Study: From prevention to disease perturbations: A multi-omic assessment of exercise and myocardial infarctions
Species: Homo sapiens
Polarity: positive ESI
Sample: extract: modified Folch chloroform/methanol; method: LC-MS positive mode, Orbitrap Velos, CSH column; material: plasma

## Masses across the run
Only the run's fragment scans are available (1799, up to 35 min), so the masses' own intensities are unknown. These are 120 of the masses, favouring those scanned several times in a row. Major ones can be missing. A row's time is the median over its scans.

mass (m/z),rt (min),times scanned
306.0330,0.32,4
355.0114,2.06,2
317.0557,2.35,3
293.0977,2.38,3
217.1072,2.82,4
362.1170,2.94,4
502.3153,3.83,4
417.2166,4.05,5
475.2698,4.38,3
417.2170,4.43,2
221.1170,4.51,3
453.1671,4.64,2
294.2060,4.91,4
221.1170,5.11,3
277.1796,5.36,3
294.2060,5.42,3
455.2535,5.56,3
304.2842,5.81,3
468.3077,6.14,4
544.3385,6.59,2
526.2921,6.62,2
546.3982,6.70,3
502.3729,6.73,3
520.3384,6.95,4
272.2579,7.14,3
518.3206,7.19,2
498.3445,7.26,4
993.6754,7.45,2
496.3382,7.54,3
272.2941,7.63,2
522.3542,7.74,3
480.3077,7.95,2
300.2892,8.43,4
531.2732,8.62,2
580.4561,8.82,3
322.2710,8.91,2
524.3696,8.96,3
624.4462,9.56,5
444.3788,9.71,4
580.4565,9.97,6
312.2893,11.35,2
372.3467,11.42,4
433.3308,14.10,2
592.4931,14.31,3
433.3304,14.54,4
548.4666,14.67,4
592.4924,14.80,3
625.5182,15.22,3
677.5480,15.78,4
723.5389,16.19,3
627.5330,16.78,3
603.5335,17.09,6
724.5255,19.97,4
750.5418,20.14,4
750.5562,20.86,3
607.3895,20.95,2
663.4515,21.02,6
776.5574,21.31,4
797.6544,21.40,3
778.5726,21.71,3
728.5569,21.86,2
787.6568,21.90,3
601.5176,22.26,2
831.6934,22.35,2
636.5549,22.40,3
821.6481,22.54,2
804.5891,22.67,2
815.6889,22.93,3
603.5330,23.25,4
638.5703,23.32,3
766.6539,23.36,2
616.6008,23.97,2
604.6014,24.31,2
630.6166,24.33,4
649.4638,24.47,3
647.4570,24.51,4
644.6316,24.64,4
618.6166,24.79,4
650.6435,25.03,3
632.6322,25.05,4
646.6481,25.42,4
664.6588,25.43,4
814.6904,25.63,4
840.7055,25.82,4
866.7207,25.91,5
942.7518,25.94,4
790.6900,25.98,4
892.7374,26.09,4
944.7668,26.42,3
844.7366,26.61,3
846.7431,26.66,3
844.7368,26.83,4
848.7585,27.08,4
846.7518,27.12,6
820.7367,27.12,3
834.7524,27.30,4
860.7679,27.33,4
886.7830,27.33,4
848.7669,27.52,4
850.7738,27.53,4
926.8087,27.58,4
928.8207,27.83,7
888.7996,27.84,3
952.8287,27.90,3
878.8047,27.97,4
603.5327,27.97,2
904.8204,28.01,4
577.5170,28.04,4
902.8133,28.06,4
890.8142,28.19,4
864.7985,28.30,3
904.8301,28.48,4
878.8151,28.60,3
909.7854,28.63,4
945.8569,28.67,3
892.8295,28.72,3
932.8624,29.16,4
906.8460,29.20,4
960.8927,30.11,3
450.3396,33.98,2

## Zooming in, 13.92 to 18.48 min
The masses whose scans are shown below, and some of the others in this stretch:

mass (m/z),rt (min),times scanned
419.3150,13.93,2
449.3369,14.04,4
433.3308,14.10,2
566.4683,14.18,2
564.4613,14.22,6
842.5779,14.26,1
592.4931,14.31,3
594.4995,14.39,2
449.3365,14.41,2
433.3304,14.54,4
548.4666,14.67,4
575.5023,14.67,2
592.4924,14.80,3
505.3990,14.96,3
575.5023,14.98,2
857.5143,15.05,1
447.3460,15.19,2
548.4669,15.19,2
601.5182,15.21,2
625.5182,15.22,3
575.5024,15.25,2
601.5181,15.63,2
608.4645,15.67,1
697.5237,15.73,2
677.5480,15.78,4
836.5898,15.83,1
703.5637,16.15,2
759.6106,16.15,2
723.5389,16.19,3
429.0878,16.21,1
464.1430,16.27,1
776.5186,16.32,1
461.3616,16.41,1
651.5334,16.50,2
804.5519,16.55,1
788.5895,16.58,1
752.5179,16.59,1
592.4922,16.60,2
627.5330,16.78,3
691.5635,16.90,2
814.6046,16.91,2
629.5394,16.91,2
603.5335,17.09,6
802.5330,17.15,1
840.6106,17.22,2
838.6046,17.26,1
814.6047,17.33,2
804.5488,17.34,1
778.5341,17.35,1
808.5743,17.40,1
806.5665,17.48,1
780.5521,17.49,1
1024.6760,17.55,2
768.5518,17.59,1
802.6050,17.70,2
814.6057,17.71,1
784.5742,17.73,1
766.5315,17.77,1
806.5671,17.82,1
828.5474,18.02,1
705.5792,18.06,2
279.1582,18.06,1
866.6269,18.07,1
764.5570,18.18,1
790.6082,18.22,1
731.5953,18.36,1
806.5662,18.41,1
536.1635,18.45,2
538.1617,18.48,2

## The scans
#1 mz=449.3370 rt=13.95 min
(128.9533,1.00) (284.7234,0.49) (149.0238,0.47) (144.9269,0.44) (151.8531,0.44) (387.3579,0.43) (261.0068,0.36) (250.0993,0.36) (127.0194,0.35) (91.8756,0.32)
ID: Best ion formula, uncertain: C26H45N2O4+. A better scan would help confirm this.

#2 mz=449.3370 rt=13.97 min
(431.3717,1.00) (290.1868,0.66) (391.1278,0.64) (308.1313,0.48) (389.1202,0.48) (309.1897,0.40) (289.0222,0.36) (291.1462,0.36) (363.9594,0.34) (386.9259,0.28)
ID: Best ion formula, uncertain: C26H45N2O4+. A better scan would help confirm this. Much of the strong signal is not assigned to this ion.

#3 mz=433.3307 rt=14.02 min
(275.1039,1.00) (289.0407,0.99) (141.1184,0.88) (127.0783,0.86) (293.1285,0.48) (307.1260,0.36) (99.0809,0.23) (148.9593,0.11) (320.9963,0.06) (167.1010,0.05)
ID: Best ion formula, uncertain: C27H45O4+. A better scan would help confirm this. Much of the strong signal is not assigned to this ion.

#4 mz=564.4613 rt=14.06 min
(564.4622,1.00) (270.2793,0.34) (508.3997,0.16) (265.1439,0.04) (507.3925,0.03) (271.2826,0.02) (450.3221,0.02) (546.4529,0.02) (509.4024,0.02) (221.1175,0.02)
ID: Ion C34H62NO5+; neutral C34H61NO5, RDBE 5; structure open.
Assigned peaks: 221.1175 = C13H17O3+; 265.1439 = C15H21O4+; 270.2793 = C17H36NO+; 450.3221 = C26H44NO5+; 508.3997 = C30H54NO5+ (loss of C4H8); 546.4529 = C34H60NO4+ (loss of H2O); 564.4622 = precursor

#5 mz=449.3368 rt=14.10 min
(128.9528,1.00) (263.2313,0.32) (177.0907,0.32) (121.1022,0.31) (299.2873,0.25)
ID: Best ion formula, uncertain: C26H45N2O4+. A better scan would help confirm this.

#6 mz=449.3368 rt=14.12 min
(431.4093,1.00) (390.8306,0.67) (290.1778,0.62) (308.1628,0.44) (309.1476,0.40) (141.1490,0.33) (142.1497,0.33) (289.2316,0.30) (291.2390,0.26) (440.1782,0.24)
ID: Best ion formula, uncertain: C26H45N2O4+. A better scan would help confirm this. Much of the strong signal is not assigned to this ion.

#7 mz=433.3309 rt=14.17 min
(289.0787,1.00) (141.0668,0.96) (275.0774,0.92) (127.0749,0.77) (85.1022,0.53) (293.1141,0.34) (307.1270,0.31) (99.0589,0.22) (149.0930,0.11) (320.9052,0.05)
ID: Best ion formula, uncertain: C27H45O4+. A better scan would help confirm this. Much of the strong signal is not assigned to this ion.

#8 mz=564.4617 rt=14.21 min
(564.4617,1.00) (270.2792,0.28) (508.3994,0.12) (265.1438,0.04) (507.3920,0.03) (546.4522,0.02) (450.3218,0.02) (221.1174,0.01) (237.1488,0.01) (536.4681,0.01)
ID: Level 4: C34H61NO5 | [M+H]+.
Assigned peaks: 221.1174 = C13H17O3+; 265.1438 = C15H21O4+; 270.2792 = C17H36NO+; 450.3218 = C26H44NO5+; 507.3920 = C30H53NO5+•; 508.3994 = C30H54NO5+ (loss of C4H8); 546.4522 = C34H60NO4+ (loss of H2O); 564.4617 = precursor

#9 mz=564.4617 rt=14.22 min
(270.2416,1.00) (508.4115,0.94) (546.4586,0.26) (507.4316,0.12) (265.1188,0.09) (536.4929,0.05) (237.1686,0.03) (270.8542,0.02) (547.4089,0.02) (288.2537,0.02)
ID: Candidate ion formulas, none certain: C34H62NO5+, score 0.57.

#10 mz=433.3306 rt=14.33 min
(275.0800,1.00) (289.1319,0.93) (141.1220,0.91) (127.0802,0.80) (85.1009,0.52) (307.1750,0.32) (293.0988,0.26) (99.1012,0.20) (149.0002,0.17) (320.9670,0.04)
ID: Best ion formula, uncertain: C27H45O4+. A better scan would help confirm this. Much of the strong signal is not assigned to this ion.

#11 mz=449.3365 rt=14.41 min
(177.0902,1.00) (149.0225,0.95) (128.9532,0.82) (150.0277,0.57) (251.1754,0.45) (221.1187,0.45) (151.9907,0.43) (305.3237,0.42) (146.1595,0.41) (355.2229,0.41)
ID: Best ion formula, uncertain: C26H45N2O4+. A better scan would help confirm this.

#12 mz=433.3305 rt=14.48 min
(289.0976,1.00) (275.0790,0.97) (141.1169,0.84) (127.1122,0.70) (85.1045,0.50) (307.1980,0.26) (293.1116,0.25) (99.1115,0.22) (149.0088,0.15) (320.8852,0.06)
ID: Best ion formula, uncertain: C27H45O4+. A better scan would help confirm this. Much of the strong signal is not assigned to this ion.

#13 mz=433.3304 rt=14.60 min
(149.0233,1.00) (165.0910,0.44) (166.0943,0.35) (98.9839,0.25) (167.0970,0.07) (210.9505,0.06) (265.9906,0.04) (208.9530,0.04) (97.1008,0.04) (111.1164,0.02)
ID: Best ion formula, uncertain: C27H45O4+. Estimated probability 0.58.
Assigned peaks: 149.0233 = C8H5O3+; 165.0910 = C10H13O2+
Candidates for C27H44O4 [M+H]+, with the chance of each: 2-O-decyl 1-O-nonyl benzene-1,2-dicarboxylate, CCCCCCCCCCOC(=O)c1ccccc1C(=O)OCCCCCCCCC (0.16); not listed (0.84)

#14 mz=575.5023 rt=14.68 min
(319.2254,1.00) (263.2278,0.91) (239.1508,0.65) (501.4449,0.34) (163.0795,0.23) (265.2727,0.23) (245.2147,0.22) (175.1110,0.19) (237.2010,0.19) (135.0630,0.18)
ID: Best ion formula, uncertain: C37H67O4+.

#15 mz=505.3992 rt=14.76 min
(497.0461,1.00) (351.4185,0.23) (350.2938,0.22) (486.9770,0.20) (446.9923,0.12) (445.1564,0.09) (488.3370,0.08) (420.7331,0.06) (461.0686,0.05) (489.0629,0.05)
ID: Best ion formula, uncertain: C30H53N2O4+. A better scan would help confirm this. Much of the strong signal is not assigned to this ion.

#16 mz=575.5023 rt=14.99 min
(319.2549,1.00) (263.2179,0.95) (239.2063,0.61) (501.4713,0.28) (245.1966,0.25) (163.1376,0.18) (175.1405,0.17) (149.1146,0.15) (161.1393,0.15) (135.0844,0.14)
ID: Best ion formula, uncertain: C37H67O4+. A better scan would help confirm this. Much of the strong signal is not assigned to this ion.

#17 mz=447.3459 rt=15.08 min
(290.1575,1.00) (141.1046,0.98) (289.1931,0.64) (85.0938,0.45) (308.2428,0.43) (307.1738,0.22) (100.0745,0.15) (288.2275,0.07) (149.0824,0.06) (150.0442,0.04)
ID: Best ion formula, uncertain: C28H47O4+. A better scan would help confirm this. Much of the strong signal is not assigned to this ion.

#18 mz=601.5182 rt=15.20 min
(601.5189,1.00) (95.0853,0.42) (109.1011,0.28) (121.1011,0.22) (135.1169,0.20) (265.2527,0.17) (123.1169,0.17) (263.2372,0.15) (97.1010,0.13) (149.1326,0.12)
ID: C39H69O4+; most likely C39H70O5 as [M+H-H2O]+. No structure assigned. Estimated probability 0.84.
Assigned peaks: 95.0853 = C7H11+; 97.1010 = C7H13+; 109.1011 = C8H13+; 121.1011 = C9H13+; 123.1169 = C9H15+; 135.1169 = C10H15+; 149.1326 = C11H17+; 263.2372 = C18H31O+; 265.2527 = C18H33O+; 601.5189 = precursor

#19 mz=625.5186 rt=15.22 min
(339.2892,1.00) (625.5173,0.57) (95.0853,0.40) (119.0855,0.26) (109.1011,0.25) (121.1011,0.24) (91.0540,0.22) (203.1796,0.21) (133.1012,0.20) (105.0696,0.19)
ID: Best ion formula, uncertain: C41H69O4+.
Assigned peaks: 91.0540 = C7H7+; 95.0853 = C7H11+; 105.0696 = C8H9+; 109.1011 = C8H13+; 119.0855 = C9H11+; 121.1011 = C9H13+; 133.1012 = C10H13+; 203.1796 = C15H23+; 339.2892 = C21H39O3+; 625.5173 = precursor

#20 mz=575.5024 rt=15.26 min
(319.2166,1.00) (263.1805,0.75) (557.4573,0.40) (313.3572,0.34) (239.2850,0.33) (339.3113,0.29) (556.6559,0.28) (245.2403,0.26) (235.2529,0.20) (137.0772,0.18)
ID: The ion is C37H67O4+. A better scan would help confirm this.

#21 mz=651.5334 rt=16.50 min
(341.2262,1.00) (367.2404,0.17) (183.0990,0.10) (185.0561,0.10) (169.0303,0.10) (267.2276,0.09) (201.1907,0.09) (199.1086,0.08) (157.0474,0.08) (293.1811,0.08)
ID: C43H71O4+; most likely C43H72O5 as [M+H-H2O]+. No structure assigned. Estimated probability 0.88. Likely class: Glycerolipids. A better scan would help confirm this.
Assigned peaks: 341.2262 = C26H29+

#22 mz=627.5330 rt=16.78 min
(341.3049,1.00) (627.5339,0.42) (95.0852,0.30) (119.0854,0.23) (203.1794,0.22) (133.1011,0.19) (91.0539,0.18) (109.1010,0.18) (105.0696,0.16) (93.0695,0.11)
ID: Best ion formula, uncertain: C41H71O4+.
Assigned peaks: 91.0539 = C7H7+; 93.0695 = C7H9+; 95.0852 = C7H11+; 105.0696 = C8H9+; 109.1010 = C8H13+; 119.0854 = C9H11+; 133.1011 = C10H13+; 203.1794 = C15H23+; 341.3049 = C21H41O3+; 627.5339 = precursor

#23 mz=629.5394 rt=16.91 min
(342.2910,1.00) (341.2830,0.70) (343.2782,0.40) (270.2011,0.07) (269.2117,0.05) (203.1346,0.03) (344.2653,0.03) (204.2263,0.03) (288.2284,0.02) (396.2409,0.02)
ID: Best ion formula, uncertain: C41H71O4+.

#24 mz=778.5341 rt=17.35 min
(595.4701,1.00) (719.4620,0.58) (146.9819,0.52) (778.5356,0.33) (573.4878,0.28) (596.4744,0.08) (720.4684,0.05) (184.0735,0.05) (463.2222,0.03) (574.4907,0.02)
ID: Best ion formula, uncertain: C42H78NNaO8P+. Estimated probability 0.51.
Assigned peaks: 146.9819 = C2H5NaO4P+; 573.4878 = C37H65O4+; 719.4620 = C39H69NaO8P+ (loss of C3H9N); 778.5356 = precursor

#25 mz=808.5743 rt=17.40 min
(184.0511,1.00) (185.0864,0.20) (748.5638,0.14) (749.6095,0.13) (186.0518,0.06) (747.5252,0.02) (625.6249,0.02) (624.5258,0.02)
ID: Best ion formula, uncertain: C46H81NO8P+. The selected precursor is its M+2 isotope peak. Estimated probability 0.52.

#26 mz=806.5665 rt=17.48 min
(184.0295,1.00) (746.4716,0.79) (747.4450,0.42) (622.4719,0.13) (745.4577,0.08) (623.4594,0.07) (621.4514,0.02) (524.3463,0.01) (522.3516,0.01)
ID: Best ion formula, uncertain: C46H81NO8P+. A better scan would help confirm this. Much of the strong signal is not assigned to this ion.

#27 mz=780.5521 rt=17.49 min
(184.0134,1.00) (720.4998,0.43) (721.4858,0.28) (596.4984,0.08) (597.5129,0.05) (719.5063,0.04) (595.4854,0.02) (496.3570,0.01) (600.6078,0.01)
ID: Best ion formula, uncertain: C44H79NO8P+. Estimated probability 0.85.

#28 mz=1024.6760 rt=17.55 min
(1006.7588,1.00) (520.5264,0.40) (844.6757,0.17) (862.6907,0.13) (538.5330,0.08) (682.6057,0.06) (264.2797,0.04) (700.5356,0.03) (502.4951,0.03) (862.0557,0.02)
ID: Best ion formula, uncertain: C52H98NO18+. A better scan would help confirm this. Much of the strong signal is not assigned to this ion.

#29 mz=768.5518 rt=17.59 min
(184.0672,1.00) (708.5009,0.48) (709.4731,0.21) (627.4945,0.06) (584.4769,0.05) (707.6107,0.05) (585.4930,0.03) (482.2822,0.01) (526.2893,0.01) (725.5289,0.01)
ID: Best ion formula, uncertain: C43H79NO8P+. Much of the strong signal is not assigned to this ion.

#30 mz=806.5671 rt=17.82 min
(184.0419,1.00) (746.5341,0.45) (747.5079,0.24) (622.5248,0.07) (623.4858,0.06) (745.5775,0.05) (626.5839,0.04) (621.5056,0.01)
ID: Best ion formula, uncertain: C46H81NO8P+.

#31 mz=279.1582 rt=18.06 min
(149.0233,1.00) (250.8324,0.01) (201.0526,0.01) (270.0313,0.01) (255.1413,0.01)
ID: C16H23O4+; most likely C16H22O4 as [M+H]+. No structure assigned. Estimated probability 0.81.
Assigned peaks: 149.0233 = C8H5O3+
Candidates for C16H22O4 [M+H]+, with the chance of each: Dibutyl phthalate, CCCCOC(=O)c1ccccc1C(=O)OCCCC (0.27); Diisobutyl phthalate, CC(C)COC(=O)c1ccccc1C(=O)OCC(C)C (0.07); Octyl hydrogen phthalate, CCCCCCCCOC(=O)c1ccccc1C(=O)O (0.07); not listed (0.59)

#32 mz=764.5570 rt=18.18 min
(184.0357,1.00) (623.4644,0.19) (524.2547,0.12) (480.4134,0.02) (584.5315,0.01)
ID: Best ion formula, uncertain: C44H79NO7P+.

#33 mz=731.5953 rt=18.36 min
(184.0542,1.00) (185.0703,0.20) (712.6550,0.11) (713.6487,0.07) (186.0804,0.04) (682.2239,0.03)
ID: Best ion formula, uncertain: C41H82N2O6P+. The selected precursor is its M+2 isotope peak.

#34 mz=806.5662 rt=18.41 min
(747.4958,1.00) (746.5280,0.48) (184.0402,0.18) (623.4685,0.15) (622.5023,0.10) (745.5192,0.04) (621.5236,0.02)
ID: Likely the lipid PC 38:6 (C46H80NO8P, [M+H]+). Estimated probability 0.74.
Assigned peaks: 184.0402 = C11H6NO2+; 623.4685 = C40H63O5+; 747.4958 = C43H72O8P+ (loss of C3H9N)

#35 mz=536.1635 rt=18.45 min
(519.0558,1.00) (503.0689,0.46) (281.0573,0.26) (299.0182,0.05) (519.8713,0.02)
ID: Reads as siloxane background ion. A better scan would help confirm this. Estimated probability 0.93.

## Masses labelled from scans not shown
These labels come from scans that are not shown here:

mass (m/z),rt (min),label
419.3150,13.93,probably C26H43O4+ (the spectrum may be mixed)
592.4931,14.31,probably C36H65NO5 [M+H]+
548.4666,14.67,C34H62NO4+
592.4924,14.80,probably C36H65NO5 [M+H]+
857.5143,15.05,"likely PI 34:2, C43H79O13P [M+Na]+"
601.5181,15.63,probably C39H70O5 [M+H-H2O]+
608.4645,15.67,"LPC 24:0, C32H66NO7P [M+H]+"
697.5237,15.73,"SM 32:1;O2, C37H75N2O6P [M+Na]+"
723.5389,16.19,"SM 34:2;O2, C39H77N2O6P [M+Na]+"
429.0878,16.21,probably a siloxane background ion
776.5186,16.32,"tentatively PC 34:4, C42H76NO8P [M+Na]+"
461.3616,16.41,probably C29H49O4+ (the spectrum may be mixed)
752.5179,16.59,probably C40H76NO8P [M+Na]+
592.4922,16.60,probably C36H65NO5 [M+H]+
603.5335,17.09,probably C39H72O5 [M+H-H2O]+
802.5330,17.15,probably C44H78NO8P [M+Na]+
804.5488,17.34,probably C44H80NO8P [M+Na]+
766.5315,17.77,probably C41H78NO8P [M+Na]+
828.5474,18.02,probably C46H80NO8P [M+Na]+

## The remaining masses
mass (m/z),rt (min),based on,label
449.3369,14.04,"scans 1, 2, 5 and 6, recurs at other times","tentatively C26H45N2O4+ (perhaps background, or a peak's tail)"
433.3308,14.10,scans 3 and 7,tentatively C27H45O4+ (the spectrum may be mixed)
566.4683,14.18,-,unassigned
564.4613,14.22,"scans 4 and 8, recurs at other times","probably C34H61NO5 [M+H]+ (perhaps background, or a peak's tail)"
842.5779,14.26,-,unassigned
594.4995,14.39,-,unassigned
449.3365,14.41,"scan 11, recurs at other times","tentatively C26H45N2O4+ (perhaps background, or a peak's tail)"
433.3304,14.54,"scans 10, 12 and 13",tentatively C27H45O4+ (the spectrum may be mixed)
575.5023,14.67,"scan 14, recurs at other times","tentatively C37H67O4+ (perhaps background, or a peak's tail)"
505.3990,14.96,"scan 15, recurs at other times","tentatively C30H53N2O4+ (the spectrum may be mixed) (perhaps background, or a peak's tail)"
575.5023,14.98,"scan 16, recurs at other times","tentatively C37H67O4+ (the spectrum may be mixed) (perhaps background, or a peak's tail)"
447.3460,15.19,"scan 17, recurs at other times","tentatively C28H47O4+ (the spectrum may be mixed) (perhaps background, or a peak's tail)"
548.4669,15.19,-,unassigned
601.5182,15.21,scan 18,probably C39H70O5 [M+H-H2O]+
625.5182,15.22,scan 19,tentatively C41H69O4+
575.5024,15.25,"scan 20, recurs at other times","probably C37H67O4+ (perhaps background, or a peak's tail)"
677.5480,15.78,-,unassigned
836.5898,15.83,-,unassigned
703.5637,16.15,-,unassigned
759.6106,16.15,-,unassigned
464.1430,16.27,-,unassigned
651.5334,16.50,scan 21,probably C43H72O5 [M+H-H2O]+
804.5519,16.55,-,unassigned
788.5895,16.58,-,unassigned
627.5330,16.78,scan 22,tentatively C41H71O4+
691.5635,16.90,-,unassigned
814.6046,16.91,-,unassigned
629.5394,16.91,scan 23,perhaps an isotope peak of C41H71O4+
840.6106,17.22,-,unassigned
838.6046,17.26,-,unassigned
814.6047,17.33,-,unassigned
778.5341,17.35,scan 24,tentatively C42H78NNaO8P+
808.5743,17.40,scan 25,perhaps an isotope peak of C46H81NO8P+
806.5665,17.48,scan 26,tentatively C46H81NO8P+ (the spectrum may be mixed)
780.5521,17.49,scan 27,tentatively C44H79NO8P+
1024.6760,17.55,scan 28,tentatively C52H98NO18+ (the spectrum may be mixed)
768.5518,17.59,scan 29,tentatively C43H79NO8P+ (the spectrum may be mixed)
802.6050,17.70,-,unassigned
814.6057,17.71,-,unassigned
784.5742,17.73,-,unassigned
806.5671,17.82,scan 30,tentatively C46H81NO8P+
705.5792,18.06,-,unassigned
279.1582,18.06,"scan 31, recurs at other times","probably C16H22O4 [M+H]+ (perhaps background, or a peak's tail)"
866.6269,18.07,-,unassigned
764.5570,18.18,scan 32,tentatively C44H79NO7P+
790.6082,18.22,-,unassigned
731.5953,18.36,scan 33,perhaps an isotope peak of C41H82N2O6P+
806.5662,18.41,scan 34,"likely PC 38:6, C46H80NO8P [M+H]+"
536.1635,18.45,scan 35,probably a siloxane background ion
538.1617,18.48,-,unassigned